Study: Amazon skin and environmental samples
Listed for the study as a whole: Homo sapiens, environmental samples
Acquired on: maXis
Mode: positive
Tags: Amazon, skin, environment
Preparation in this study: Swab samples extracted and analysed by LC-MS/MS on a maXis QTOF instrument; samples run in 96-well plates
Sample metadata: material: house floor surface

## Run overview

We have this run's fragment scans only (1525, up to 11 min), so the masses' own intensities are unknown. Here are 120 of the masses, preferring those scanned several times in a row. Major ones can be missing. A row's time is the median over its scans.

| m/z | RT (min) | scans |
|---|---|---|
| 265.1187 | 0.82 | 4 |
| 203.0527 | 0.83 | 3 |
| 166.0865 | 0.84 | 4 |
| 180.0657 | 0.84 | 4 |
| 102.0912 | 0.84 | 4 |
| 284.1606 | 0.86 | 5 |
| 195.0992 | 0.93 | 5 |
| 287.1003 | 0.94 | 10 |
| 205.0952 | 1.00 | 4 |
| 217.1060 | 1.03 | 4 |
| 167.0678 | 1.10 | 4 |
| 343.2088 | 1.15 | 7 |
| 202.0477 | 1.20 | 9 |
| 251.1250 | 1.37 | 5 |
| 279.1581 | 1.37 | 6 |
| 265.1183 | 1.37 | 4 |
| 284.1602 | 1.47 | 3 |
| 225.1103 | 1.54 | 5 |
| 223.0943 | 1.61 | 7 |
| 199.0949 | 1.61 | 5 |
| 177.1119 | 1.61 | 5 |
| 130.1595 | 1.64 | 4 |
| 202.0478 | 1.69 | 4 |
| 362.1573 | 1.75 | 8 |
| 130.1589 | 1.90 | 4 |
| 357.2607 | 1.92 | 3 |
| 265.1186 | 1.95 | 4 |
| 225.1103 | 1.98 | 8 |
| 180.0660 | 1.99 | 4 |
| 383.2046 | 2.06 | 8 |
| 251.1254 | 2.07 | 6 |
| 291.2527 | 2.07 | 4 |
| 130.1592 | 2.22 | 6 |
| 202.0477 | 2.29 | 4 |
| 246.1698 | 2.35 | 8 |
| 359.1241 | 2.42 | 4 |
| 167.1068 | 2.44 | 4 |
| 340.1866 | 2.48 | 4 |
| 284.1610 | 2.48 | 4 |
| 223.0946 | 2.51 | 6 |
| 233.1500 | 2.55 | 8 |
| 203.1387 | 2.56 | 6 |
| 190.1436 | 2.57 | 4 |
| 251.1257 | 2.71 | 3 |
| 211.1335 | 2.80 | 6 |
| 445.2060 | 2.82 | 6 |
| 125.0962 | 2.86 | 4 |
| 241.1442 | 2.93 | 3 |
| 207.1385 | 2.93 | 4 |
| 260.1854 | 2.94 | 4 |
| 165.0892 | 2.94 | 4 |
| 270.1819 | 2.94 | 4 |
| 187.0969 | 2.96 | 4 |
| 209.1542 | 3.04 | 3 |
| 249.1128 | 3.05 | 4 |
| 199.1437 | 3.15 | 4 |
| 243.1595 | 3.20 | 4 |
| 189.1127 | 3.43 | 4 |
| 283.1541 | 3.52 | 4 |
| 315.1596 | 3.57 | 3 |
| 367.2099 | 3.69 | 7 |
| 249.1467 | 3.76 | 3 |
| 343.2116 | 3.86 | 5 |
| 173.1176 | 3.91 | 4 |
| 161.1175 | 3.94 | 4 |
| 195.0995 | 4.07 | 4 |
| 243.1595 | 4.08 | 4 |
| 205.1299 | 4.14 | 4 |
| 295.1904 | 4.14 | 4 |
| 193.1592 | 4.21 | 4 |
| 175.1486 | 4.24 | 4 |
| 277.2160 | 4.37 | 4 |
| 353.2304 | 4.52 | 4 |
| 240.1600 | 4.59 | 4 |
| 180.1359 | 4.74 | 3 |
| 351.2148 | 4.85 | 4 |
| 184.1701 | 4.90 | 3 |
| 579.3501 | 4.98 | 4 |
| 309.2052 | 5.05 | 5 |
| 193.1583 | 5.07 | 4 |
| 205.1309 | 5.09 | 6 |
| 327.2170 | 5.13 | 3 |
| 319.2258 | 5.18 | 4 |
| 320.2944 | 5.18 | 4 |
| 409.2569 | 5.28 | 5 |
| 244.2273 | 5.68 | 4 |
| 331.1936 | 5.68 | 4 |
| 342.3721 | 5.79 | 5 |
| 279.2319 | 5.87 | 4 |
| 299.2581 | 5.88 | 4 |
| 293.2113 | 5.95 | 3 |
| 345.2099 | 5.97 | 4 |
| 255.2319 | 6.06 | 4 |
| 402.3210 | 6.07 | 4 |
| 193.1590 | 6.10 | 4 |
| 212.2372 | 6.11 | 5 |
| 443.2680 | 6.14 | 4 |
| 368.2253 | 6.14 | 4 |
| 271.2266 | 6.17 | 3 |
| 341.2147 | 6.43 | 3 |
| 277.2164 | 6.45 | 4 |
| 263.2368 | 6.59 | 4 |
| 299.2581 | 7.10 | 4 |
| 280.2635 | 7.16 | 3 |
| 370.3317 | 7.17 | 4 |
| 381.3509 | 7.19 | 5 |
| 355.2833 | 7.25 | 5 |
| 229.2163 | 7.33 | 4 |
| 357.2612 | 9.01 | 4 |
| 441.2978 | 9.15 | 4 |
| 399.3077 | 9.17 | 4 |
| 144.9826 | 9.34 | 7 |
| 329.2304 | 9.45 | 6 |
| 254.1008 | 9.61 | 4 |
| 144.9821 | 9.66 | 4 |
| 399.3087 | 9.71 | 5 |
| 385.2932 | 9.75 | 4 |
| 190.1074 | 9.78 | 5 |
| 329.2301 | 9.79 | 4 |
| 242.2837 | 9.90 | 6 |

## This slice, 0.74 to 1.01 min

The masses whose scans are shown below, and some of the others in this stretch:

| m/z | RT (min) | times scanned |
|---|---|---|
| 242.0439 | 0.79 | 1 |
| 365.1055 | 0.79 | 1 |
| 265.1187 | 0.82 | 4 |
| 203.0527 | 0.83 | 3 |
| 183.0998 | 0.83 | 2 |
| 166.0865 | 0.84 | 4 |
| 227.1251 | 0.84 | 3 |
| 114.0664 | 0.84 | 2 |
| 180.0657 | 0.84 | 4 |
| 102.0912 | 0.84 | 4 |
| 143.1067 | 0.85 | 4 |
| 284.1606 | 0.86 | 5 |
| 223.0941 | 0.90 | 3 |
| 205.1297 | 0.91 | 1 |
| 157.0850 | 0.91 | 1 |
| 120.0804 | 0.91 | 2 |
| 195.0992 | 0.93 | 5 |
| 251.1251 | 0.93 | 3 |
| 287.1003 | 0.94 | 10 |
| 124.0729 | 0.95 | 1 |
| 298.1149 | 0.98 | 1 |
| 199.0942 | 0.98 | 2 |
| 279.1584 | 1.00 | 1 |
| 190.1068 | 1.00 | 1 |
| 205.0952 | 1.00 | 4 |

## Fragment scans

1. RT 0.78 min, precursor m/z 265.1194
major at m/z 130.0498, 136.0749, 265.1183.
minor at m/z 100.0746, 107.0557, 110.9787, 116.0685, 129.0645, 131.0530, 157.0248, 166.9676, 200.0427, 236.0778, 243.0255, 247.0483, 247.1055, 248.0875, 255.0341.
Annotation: [M+H]+ of C13H16N2O4; a weak lead is Phenylacetylglutamine, NC(=O)CCC(NC(=O)Cc1ccccc1)C(=O)O or something close to it. Likely class: Carboxylic acids and derivatives.
Peaks: m/z 265.1183 C13H17N2O4+ (precursor) | m/z 157.0248 C5H5N2O4+ | m/z 136.0749 C8H10NO+ | m/z 130.0498 C5H8NO3+ | m/z 100.0746 C5H10NO+
Candidates for C13H16N2O4 [M+H]+, with the chance of each: Phenylacetylglutamine, NC(=O)CCC(NC(=O)Cc1ccccc1)C(=O)O (0.32) | other (0.68)

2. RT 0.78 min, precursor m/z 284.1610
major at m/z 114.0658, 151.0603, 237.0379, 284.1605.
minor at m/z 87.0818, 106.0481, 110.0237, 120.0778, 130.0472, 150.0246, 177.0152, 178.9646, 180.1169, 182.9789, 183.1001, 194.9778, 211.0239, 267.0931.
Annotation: Fragments with one fitting formula: 114.0658 C4H8N3O+, 110.0237 C5H4NO2+.

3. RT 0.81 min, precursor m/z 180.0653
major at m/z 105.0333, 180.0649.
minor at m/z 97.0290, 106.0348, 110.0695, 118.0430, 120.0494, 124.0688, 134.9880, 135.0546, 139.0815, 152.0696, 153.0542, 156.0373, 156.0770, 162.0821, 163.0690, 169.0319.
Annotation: Ion formula C9H10NO3+; adduct and structure open. This scan alone may not settle the call.
Peaks: m/z 180.0649 C9H10NO3+ (precursor) | m/z 153.0542 C8H9O3+ | m/z 152.0696 C8H10NO2+ | m/z 105.0333 C7H5O+ | m/z 97.0290 C5H5O2+

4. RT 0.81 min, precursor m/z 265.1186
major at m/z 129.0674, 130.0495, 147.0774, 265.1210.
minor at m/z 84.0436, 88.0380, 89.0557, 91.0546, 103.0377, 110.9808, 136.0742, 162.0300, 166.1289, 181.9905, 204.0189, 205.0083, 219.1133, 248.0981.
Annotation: Ion formula C13H17N2O4+; adduct and structure open. This scan alone may not settle the call.

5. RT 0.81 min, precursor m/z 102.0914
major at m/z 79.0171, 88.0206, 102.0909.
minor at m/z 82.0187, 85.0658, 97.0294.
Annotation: Ion formula C5H12NO+; adduct and structure open. This scan alone may not settle the call.

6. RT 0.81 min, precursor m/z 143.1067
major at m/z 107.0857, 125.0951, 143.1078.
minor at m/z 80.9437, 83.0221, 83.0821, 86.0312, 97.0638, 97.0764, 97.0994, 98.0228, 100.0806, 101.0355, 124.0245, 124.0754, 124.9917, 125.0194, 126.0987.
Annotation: Ion C8H15O2+, likely [M+H]+ of C8H14O2; structure open.

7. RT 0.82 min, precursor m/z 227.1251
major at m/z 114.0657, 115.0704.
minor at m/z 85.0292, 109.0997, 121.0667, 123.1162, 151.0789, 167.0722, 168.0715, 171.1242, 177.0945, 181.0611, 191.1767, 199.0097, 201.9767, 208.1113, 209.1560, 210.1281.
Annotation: The ion at 114.0657 would be the monomer if this is a proton-bound dimer. Fragments with one fitting formula: 114.0657 C4H8N3O+.

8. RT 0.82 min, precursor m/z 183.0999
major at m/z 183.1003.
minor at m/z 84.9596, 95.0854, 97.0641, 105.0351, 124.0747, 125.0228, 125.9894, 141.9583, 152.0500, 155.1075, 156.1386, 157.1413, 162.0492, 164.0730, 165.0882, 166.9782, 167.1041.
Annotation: Best ion formula, uncertain: C6H11N6O+. This scan alone may not settle the call.

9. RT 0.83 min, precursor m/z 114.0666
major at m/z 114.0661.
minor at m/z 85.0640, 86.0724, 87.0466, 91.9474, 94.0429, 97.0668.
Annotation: Best ion formula, uncertain: C4H8N3O+.

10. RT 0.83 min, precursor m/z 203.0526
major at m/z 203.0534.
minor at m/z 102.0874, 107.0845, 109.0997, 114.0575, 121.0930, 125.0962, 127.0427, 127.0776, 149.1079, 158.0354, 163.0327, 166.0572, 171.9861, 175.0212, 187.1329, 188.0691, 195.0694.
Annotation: Losses from the precursor: C2H4 to 175.0212.

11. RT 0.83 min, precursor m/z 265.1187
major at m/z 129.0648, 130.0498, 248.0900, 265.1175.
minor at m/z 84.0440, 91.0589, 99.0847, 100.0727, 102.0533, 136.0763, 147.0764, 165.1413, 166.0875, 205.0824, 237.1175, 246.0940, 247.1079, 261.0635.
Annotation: [M+H]+ of C13H16N2O4; best candidate, uncertain: Phenylacetylglutamine, NC(=O)CCC(NC(=O)Cc1ccccc1)C(=O)O. This scan alone may not settle the call.
Peaks: m/z 265.1175 C13H17N2O4+ (precursor) | m/z 247.1079 C13H15N2O3+ | m/z 147.0764 C5H11N2O3+ | m/z 136.0763 C8H10NO+ | m/z 130.0498 C5H8NO3+ | m/z 84.0440 C4H6NO+
Candidates for C13H16N2O4 [M+H]+, with the chance of each: Phenylacetylglutamine, NC(=O)CCC(NC(=O)Cc1ccccc1)C(=O)O (0.52) | other (0.48)

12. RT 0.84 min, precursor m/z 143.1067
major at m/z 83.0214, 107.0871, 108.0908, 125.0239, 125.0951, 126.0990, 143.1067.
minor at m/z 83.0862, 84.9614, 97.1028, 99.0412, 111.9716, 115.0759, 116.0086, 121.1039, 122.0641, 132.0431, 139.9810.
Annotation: Ion C8H15O2+, likely [M+H]+ of C8H14O2; structure open.

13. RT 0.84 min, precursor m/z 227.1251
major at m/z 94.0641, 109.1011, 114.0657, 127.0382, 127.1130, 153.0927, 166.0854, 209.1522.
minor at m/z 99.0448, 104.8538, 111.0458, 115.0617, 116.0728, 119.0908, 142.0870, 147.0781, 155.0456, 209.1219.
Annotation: The ion at 114.0657 would be the monomer if this is a proton-bound dimer. Fragments with one fitting formula: 114.0657 C4H8N3O+.

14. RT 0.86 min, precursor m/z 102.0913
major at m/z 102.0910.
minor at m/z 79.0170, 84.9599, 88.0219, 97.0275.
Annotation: Best ion formula, uncertain: C5H12NO+. This scan alone may not settle the call.

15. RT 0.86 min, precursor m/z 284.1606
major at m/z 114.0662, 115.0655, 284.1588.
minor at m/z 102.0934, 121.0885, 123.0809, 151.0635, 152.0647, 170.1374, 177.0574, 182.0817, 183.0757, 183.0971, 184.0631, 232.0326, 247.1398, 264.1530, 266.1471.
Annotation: Losses from the precursor: HF to 264.1530. Fragments with one fitting formula: 123.0809 C8H11O+. Formula candidates: C13H22N3O4+, score 0.38.

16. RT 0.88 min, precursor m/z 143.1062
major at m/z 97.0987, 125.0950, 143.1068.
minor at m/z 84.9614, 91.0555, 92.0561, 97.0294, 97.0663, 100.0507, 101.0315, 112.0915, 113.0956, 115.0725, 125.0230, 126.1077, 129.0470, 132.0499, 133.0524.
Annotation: Best ion formula, uncertain: C8H15O2+.

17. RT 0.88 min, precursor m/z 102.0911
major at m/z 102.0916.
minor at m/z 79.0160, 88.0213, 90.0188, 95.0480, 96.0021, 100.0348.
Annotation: Best ion formula, uncertain: C5H12NO+.

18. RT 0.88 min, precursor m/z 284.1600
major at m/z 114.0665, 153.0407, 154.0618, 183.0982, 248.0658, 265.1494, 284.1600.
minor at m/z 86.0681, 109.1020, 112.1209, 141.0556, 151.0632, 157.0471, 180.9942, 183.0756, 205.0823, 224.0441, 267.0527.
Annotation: Fragments with one fitting formula: 141.0556 C7H9O3+, 109.1020 C8H13+.

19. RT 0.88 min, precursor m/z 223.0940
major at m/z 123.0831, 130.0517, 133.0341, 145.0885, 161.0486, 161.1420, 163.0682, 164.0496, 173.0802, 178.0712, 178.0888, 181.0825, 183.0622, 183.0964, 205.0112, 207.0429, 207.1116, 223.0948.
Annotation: Best ion formula, uncertain: C10H16NaO4+. This scan alone may not settle the call. Some main peaks are unassigned, so the spectrum may be mixed.

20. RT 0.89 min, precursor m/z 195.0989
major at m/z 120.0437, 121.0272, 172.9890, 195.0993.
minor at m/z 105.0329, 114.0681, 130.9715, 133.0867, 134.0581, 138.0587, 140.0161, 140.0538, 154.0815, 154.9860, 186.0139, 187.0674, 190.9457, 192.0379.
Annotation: Best ion formula, uncertain: C9H16NaO3+. This ion alone may not settle the call. Some main peaks are unassigned, so the spectrum may be mixed.

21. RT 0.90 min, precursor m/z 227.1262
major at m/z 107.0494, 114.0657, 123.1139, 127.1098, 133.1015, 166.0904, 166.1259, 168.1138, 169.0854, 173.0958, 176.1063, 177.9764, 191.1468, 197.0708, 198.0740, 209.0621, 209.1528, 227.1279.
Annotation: The ion at 114.0657 would be the monomer if this is a proton-bound dimer. Fragments with one fitting formula: 133.1015 C10H13+, 114.0657 C4H8N3O+, 107.0494 C7H7O+.

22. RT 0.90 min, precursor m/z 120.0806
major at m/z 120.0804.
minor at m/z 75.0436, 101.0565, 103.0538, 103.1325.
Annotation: Ion formula C8H10N+; adduct and structure open.

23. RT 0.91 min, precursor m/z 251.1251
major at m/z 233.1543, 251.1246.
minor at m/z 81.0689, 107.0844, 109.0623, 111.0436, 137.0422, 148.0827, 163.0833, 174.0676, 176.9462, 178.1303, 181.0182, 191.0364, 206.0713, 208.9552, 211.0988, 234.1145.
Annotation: Best ion formula, uncertain: C12H20NaO4+. This scan alone may not settle the call.

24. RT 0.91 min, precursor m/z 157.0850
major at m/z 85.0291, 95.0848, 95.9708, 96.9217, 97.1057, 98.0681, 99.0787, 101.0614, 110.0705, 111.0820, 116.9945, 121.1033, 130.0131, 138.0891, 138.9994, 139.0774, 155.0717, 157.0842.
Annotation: Fragments with one fitting formula: 110.0705 C5H8N3+, 95.0848 C7H11+, 85.0291 C4H5O2+.

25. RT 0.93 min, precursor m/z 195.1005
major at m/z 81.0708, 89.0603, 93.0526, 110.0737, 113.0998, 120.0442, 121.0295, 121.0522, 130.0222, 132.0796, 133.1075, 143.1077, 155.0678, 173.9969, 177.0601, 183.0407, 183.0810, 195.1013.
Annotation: Fragments with one fitting formula: 143.1077 C8H15O2+, 89.0603 C4H9O2+, 81.0708 C6H9+.

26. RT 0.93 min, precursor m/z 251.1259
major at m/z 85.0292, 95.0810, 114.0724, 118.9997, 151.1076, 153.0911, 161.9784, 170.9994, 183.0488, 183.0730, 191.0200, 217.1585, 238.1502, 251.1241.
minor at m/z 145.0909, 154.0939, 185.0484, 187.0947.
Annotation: Best ion formula, uncertain: C12H20NaO4+. This scan alone may not settle the call. Some main peaks are unassigned, so the spectrum may be mixed.

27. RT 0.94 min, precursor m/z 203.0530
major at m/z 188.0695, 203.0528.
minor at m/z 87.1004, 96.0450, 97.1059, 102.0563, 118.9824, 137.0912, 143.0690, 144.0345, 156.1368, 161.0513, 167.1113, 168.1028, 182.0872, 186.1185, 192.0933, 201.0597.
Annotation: Fragments with one fitting formula: 96.0450 C5H6NO+.

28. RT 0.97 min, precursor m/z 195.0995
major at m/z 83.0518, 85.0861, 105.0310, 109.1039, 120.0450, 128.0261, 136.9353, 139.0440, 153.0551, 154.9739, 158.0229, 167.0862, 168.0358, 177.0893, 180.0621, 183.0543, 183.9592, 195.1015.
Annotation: Losses from the precursor: H2O to 177.0893.

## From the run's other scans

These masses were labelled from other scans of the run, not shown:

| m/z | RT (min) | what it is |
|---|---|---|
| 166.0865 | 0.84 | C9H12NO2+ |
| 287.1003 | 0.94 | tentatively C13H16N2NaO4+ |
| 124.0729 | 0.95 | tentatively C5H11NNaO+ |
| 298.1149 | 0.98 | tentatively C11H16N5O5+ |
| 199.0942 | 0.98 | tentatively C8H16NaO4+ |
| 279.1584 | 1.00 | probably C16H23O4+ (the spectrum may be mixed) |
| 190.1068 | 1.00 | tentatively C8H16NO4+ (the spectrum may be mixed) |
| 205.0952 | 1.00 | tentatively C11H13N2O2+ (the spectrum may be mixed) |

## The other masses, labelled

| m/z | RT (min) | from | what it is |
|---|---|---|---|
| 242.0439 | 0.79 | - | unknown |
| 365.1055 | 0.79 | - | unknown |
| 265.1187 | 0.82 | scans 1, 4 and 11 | tentatively Phenylacetylglutamine or an isomer, C13H16N2O4 [M+H]+ |
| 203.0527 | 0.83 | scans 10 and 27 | unknown |
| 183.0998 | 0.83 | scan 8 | tentatively C6H11N6O+ |
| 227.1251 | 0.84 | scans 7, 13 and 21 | unknown |
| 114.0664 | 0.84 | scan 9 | tentatively C4H8N3O+ |
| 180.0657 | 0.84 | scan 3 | probably C9H10NO3+ |
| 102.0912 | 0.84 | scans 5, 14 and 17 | probably C5H12NO+ |
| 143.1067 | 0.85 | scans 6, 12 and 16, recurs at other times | probably C8H14O2 [M+H]+ (perhaps background, or a peak's tail) |
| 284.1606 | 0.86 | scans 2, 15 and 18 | unknown |
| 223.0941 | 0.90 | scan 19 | tentatively C10H16NaO4+ (the spectrum may be mixed) |
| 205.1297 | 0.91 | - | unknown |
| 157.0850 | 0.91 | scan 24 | unknown |
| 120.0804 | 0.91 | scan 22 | probably C8H10N+ |
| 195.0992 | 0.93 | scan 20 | tentatively C9H16NaO3+ (the spectrum may be mixed) |
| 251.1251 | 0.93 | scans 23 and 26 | tentatively C12H20NaO4+ |